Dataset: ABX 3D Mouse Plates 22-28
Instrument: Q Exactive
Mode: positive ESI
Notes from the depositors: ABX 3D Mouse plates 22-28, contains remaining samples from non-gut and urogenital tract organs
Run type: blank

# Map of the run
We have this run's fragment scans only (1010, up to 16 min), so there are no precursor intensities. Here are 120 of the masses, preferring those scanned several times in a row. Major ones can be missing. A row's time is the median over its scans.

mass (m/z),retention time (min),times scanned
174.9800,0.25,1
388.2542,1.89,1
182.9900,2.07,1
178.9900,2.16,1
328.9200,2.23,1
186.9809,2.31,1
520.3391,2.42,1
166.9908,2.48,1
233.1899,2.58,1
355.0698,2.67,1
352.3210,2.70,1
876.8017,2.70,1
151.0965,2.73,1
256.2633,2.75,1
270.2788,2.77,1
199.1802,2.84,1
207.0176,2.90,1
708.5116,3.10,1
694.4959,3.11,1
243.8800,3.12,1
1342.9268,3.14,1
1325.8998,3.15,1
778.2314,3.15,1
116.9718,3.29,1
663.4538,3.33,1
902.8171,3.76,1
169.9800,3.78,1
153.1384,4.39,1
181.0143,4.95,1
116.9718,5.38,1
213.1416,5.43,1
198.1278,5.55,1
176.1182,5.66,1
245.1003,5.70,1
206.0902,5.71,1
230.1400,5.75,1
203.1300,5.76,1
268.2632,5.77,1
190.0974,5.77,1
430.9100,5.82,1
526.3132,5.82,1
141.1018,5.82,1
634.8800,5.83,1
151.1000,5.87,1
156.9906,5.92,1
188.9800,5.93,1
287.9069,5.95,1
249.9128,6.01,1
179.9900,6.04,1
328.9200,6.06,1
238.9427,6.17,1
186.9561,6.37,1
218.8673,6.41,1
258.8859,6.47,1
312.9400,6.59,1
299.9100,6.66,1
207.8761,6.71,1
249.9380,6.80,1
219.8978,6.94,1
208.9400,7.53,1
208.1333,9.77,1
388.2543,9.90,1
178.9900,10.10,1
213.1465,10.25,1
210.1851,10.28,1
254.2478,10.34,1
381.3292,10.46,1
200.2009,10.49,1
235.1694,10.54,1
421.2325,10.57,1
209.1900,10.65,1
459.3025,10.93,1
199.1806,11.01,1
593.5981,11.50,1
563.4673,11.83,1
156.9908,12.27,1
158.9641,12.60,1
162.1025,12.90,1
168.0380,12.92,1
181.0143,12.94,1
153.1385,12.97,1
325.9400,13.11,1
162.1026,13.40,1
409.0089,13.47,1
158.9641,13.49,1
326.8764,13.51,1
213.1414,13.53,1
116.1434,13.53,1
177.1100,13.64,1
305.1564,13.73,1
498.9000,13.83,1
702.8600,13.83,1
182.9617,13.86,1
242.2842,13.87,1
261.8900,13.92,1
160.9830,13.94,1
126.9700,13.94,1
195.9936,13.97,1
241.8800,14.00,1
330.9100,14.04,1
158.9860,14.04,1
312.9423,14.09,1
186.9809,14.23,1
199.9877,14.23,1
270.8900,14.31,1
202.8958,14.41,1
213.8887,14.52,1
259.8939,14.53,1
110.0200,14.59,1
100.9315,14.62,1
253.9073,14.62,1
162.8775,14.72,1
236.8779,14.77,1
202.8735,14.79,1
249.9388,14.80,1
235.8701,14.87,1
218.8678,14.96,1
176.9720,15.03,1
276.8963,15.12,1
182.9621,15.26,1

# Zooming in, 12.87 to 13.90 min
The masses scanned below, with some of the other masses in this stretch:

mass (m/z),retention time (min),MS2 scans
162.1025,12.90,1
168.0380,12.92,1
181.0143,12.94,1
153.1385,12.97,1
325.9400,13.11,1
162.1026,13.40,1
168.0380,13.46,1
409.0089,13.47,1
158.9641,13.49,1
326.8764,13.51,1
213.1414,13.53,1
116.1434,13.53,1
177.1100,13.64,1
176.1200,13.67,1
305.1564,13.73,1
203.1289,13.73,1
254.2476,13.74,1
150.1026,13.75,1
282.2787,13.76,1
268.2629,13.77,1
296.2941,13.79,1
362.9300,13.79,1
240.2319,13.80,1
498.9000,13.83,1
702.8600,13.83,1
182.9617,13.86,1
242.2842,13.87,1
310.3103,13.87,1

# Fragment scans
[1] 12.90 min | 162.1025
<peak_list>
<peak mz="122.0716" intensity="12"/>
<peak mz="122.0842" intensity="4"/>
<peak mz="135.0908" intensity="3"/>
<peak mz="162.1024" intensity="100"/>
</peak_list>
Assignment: Likely formula C9H11N3 ([M+H]+, ion C9H12N3+). (p = 0.95).
Peaks: m/z 122.0716 C6H8N3+ (C3H4 lost) | m/z 122.0842 C7H10N2+• | m/z 135.0908 C8H11N2+ (HCN lost) | m/z 162.1024 C9H12N3+ precursor

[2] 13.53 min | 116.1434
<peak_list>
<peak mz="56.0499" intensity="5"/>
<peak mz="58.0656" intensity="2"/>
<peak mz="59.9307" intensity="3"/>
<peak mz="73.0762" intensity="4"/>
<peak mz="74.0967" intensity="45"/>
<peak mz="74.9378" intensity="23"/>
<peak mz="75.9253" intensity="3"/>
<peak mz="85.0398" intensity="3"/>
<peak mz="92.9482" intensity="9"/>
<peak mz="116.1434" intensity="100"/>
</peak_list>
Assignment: Likely formula C7H17N ([M+H]+, ion C7H18N+). (p = 0.91). Likely class: Organonitrogen compounds.
Chance of each structure for C7H17N [M+H]+: N-methyl-N-propan-2-ylpropan-2-amine, CC(C)N(C)C(C)C: 8% | Butylisopropylamine, CCCCNC(C)C: 3% | something else: 89%
Peaks: m/z 58.0656 C3H8N+ (C4H10 lost) | m/z 74.0967 C4H12N+ (C3H6 lost) | m/z 116.1434 C7H18N+ precursor

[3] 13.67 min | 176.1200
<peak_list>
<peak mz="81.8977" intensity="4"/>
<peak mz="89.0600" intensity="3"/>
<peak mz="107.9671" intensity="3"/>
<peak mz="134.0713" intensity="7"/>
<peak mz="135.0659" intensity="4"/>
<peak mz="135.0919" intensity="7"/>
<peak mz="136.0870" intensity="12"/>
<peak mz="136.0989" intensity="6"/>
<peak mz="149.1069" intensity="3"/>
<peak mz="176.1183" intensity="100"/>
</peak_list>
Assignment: Ion formula C10H14N3+; adduct and structure open. (p = 0.91).
Peaks: m/z 134.0713 C7H8N3+ (C3H6 lost) | m/z 135.0919 C8H11N2+ (C2H3N lost) | m/z 136.0870 C7H10N3+ (C3H4 lost) | m/z 136.0989 C8H12N2+• | m/z 149.1069 C9H13N2+ (HCN lost) | m/z 176.1183 C10H14N3+ precursor

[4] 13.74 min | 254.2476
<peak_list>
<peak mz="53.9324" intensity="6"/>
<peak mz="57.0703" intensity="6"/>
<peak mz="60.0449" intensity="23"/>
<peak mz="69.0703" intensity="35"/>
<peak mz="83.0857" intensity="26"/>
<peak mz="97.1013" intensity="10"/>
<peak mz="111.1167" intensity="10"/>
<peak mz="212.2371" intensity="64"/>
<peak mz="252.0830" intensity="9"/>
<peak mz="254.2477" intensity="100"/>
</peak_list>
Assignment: Likely formula C16H31NO ([M+H]+, ion C16H32NO+). (p = 0.79).
Peaks: m/z 57.0703 C4H9+ | m/z 60.0449 C2H6NO+ | m/z 69.0703 C5H9+ | m/z 83.0857 C6H11+ | m/z 97.1013 C7H13+ | m/z 111.1167 C8H15+ | m/z 212.2371 C14H30N+ (C2H2O lost) | m/z 254.2477 C16H32NO+ precursor

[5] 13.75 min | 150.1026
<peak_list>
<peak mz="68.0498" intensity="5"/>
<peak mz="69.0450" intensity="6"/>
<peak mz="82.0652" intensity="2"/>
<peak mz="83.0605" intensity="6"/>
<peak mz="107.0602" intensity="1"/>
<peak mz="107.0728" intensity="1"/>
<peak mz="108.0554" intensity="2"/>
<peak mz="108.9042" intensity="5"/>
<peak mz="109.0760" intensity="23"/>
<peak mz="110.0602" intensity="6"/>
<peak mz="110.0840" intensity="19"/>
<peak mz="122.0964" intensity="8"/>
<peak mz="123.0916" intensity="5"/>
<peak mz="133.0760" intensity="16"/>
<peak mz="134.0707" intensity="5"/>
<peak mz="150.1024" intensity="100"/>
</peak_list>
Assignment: Ion formula C8H12N3+; adduct and structure open. (p = 1.00).
Peaks: m/z 68.0498 C4H6N+ (C4H6N2 lost) | m/z 69.0450 C3H5N2+ (C5H7N lost) | m/z 82.0652 C5H8N+ (C3H4N2 lost) | m/z 83.0605 C4H7N2+ (C4H5N lost) | m/z 107.0602 C6H7N2+ (C2H5N lost) | m/z 108.0554 C5H6N3+ (C3H6 lost) | m/z 109.0760 C6H9N2+ (C2H3N lost) | m/z 123.0916 C7H11N2+ (HCN lost) | m/z 133.0760 C8H9N2+ (NH3 lost) | m/z 134.0707 C7H8N3+ (CH4 lost) | m/z 150.1024 C8H12N3+ precursor

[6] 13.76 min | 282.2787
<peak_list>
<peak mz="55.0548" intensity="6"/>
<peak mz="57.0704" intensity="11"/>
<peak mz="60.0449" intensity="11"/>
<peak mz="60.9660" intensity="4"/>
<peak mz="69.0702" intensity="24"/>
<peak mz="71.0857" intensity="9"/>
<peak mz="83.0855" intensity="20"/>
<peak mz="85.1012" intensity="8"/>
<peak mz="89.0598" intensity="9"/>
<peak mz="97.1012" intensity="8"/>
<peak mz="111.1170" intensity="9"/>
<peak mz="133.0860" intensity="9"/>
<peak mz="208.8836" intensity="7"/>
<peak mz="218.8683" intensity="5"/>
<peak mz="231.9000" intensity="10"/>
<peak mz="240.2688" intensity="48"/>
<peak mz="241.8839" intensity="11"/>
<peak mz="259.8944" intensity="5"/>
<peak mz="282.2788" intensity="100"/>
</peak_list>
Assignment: Ion formula C18H36NO+; adduct and structure open. (p = 1.00).
Chance of each structure: CCCCCCC=CCCCCCCCCNC(C)=O as [M+H]+ (in silico): 9% | N-[(2S,3R)-3-hydroxyhexadecan-2-yl]acetamide, CCCCCCCCCCCCCC(O)C(C)NC(C)=O as [M+H-H2O]+: 3% | something else: 88%
Peaks: m/z 55.0548 C4H7+ | m/z 57.0704 C4H9+ | m/z 60.0449 C2H6NO+ | m/z 69.0702 C5H9+ | m/z 71.0857 C5H11+ | m/z 83.0855 C6H11+ | m/z 85.1012 C6H13+ | m/z 97.1012 C7H13+ | m/z 111.1170 C8H15+ | m/z 240.2688 C16H34N+ (C2H2O lost) | m/z 282.2788 C18H36NO+ precursor

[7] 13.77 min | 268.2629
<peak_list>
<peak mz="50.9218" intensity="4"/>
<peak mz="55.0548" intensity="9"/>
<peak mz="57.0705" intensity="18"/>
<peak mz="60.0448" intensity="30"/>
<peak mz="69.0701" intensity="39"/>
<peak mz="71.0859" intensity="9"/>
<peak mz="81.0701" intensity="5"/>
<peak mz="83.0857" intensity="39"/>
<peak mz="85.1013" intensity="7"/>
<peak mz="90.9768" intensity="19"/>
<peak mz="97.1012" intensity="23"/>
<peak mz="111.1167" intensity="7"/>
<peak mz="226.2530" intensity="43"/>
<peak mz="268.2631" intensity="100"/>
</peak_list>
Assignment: Tentative composition C17H34NO+. (p = 0.88).
Peaks: m/z 55.0548 C4H7+ | m/z 57.0705 C4H9+ | m/z 60.0448 C2H6NO+ | m/z 69.0701 C5H9+ | m/z 71.0859 C5H11+ | m/z 81.0701 C6H9+ | m/z 83.0857 C6H11+ | m/z 85.1013 C6H13+ | m/z 97.1012 C7H13+ | m/z 111.1167 C8H15+ | m/z 226.2530 C15H32N+ (C2H2O lost) | m/z 268.2631 C17H34NO+ precursor

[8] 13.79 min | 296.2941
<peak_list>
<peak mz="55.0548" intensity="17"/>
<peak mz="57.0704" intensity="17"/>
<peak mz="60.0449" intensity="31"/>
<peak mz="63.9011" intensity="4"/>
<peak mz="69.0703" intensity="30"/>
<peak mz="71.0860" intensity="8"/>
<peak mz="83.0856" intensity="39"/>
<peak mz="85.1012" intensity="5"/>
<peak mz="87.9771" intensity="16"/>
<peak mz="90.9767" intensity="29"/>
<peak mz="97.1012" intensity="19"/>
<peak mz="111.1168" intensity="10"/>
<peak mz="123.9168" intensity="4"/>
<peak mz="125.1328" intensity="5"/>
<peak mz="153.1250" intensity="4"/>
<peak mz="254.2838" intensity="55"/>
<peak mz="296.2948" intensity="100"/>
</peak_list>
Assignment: Ion formula C19H38NO+; adduct and structure open. (p = 1.00).
Peaks: m/z 55.0548 C4H7+ | m/z 57.0704 C4H9+ | m/z 60.0449 C2H6NO+ | m/z 69.0703 C5H9+ | m/z 71.0860 C5H11+ | m/z 83.0856 C6H11+ | m/z 85.1012 C6H13+ | m/z 97.1012 C7H13+ | m/z 111.1168 C8H15+ | m/z 125.1328 C9H17+ | m/z 254.2838 C17H36N+ (C2H2O lost) | m/z 296.2948 C19H38NO+ precursor

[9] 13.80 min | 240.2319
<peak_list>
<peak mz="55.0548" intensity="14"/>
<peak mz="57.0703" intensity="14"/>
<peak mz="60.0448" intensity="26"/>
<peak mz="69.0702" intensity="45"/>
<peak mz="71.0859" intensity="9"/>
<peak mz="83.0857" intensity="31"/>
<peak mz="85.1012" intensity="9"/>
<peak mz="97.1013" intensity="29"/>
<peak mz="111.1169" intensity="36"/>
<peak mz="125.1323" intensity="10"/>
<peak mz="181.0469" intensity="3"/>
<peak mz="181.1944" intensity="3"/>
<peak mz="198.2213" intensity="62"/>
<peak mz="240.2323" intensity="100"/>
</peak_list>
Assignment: Ion formula C15H30NO+; adduct and structure open. (p = 1.00).
Peaks: m/z 55.0548 C4H7+ | m/z 57.0703 C4H9+ | m/z 60.0448 C2H6NO+ | m/z 69.0702 C5H9+ | m/z 71.0859 C5H11+ | m/z 83.0857 C6H11+ | m/z 85.1012 C6H13+ | m/z 97.1013 C7H13+ | m/z 111.1169 C8H15+ | m/z 125.1323 C9H17+ | m/z 181.1944 C13H25+ (C2H5NO lost) | m/z 198.2213 C13H28N+ (C2H2O lost) | m/z 240.2323 C15H30NO+ precursor

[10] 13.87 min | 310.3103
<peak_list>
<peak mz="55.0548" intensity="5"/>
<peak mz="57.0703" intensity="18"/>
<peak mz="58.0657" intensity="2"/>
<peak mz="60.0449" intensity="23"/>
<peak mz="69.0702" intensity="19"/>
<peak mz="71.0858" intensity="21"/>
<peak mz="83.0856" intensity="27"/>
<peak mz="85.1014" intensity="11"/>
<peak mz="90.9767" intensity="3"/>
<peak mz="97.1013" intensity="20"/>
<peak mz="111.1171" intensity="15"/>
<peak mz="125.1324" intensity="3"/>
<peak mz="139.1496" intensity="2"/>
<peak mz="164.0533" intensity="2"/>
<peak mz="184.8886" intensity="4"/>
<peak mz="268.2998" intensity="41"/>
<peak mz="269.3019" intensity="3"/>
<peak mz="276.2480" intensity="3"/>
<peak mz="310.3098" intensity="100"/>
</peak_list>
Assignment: Ion formula C20H40NO+; adduct and structure open. (p = 1.00).
Peaks: m/z 55.0548 C4H7+ | m/z 57.0703 C4H9+ | m/z 58.0657 C3H8N+ | m/z 60.0449 C2H6NO+ | m/z 69.0702 C5H9+ | m/z 71.0858 C5H11+ | m/z 83.0856 C6H11+ | m/z 85.1014 C6H13+ | m/z 97.1013 C7H13+ | m/z 111.1171 C8H15+ | m/z 125.1324 C9H17+ | m/z 268.2998 C18H38N+ (C2H2O lost) | m/z 310.3098 C20H40NO+ precursor

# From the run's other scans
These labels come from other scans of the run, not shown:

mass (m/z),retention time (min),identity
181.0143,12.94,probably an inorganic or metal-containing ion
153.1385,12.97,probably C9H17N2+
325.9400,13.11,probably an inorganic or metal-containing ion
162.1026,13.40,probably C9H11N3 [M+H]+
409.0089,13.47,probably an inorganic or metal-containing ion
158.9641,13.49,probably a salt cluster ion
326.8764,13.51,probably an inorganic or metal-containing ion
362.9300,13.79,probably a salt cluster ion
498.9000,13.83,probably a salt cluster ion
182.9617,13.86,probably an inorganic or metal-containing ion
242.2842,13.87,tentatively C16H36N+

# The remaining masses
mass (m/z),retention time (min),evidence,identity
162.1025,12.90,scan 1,probably C9H11N3 [M+H]+
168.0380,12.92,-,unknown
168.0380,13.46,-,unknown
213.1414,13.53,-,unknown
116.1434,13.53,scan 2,probably C7H17N [M+H]+
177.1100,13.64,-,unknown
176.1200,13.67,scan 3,C10H14N3+
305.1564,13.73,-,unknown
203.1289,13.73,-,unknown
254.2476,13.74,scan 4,probably C16H31NO [M+H]+
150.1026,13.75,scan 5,C8H12N3+
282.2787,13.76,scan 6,C18H36NO+
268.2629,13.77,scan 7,tentatively C17H34NO+
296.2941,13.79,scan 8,C19H38NO+
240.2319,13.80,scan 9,C15H30NO+
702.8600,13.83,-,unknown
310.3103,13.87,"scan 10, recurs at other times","C20H40NO+ (perhaps background, or a peak's tail)"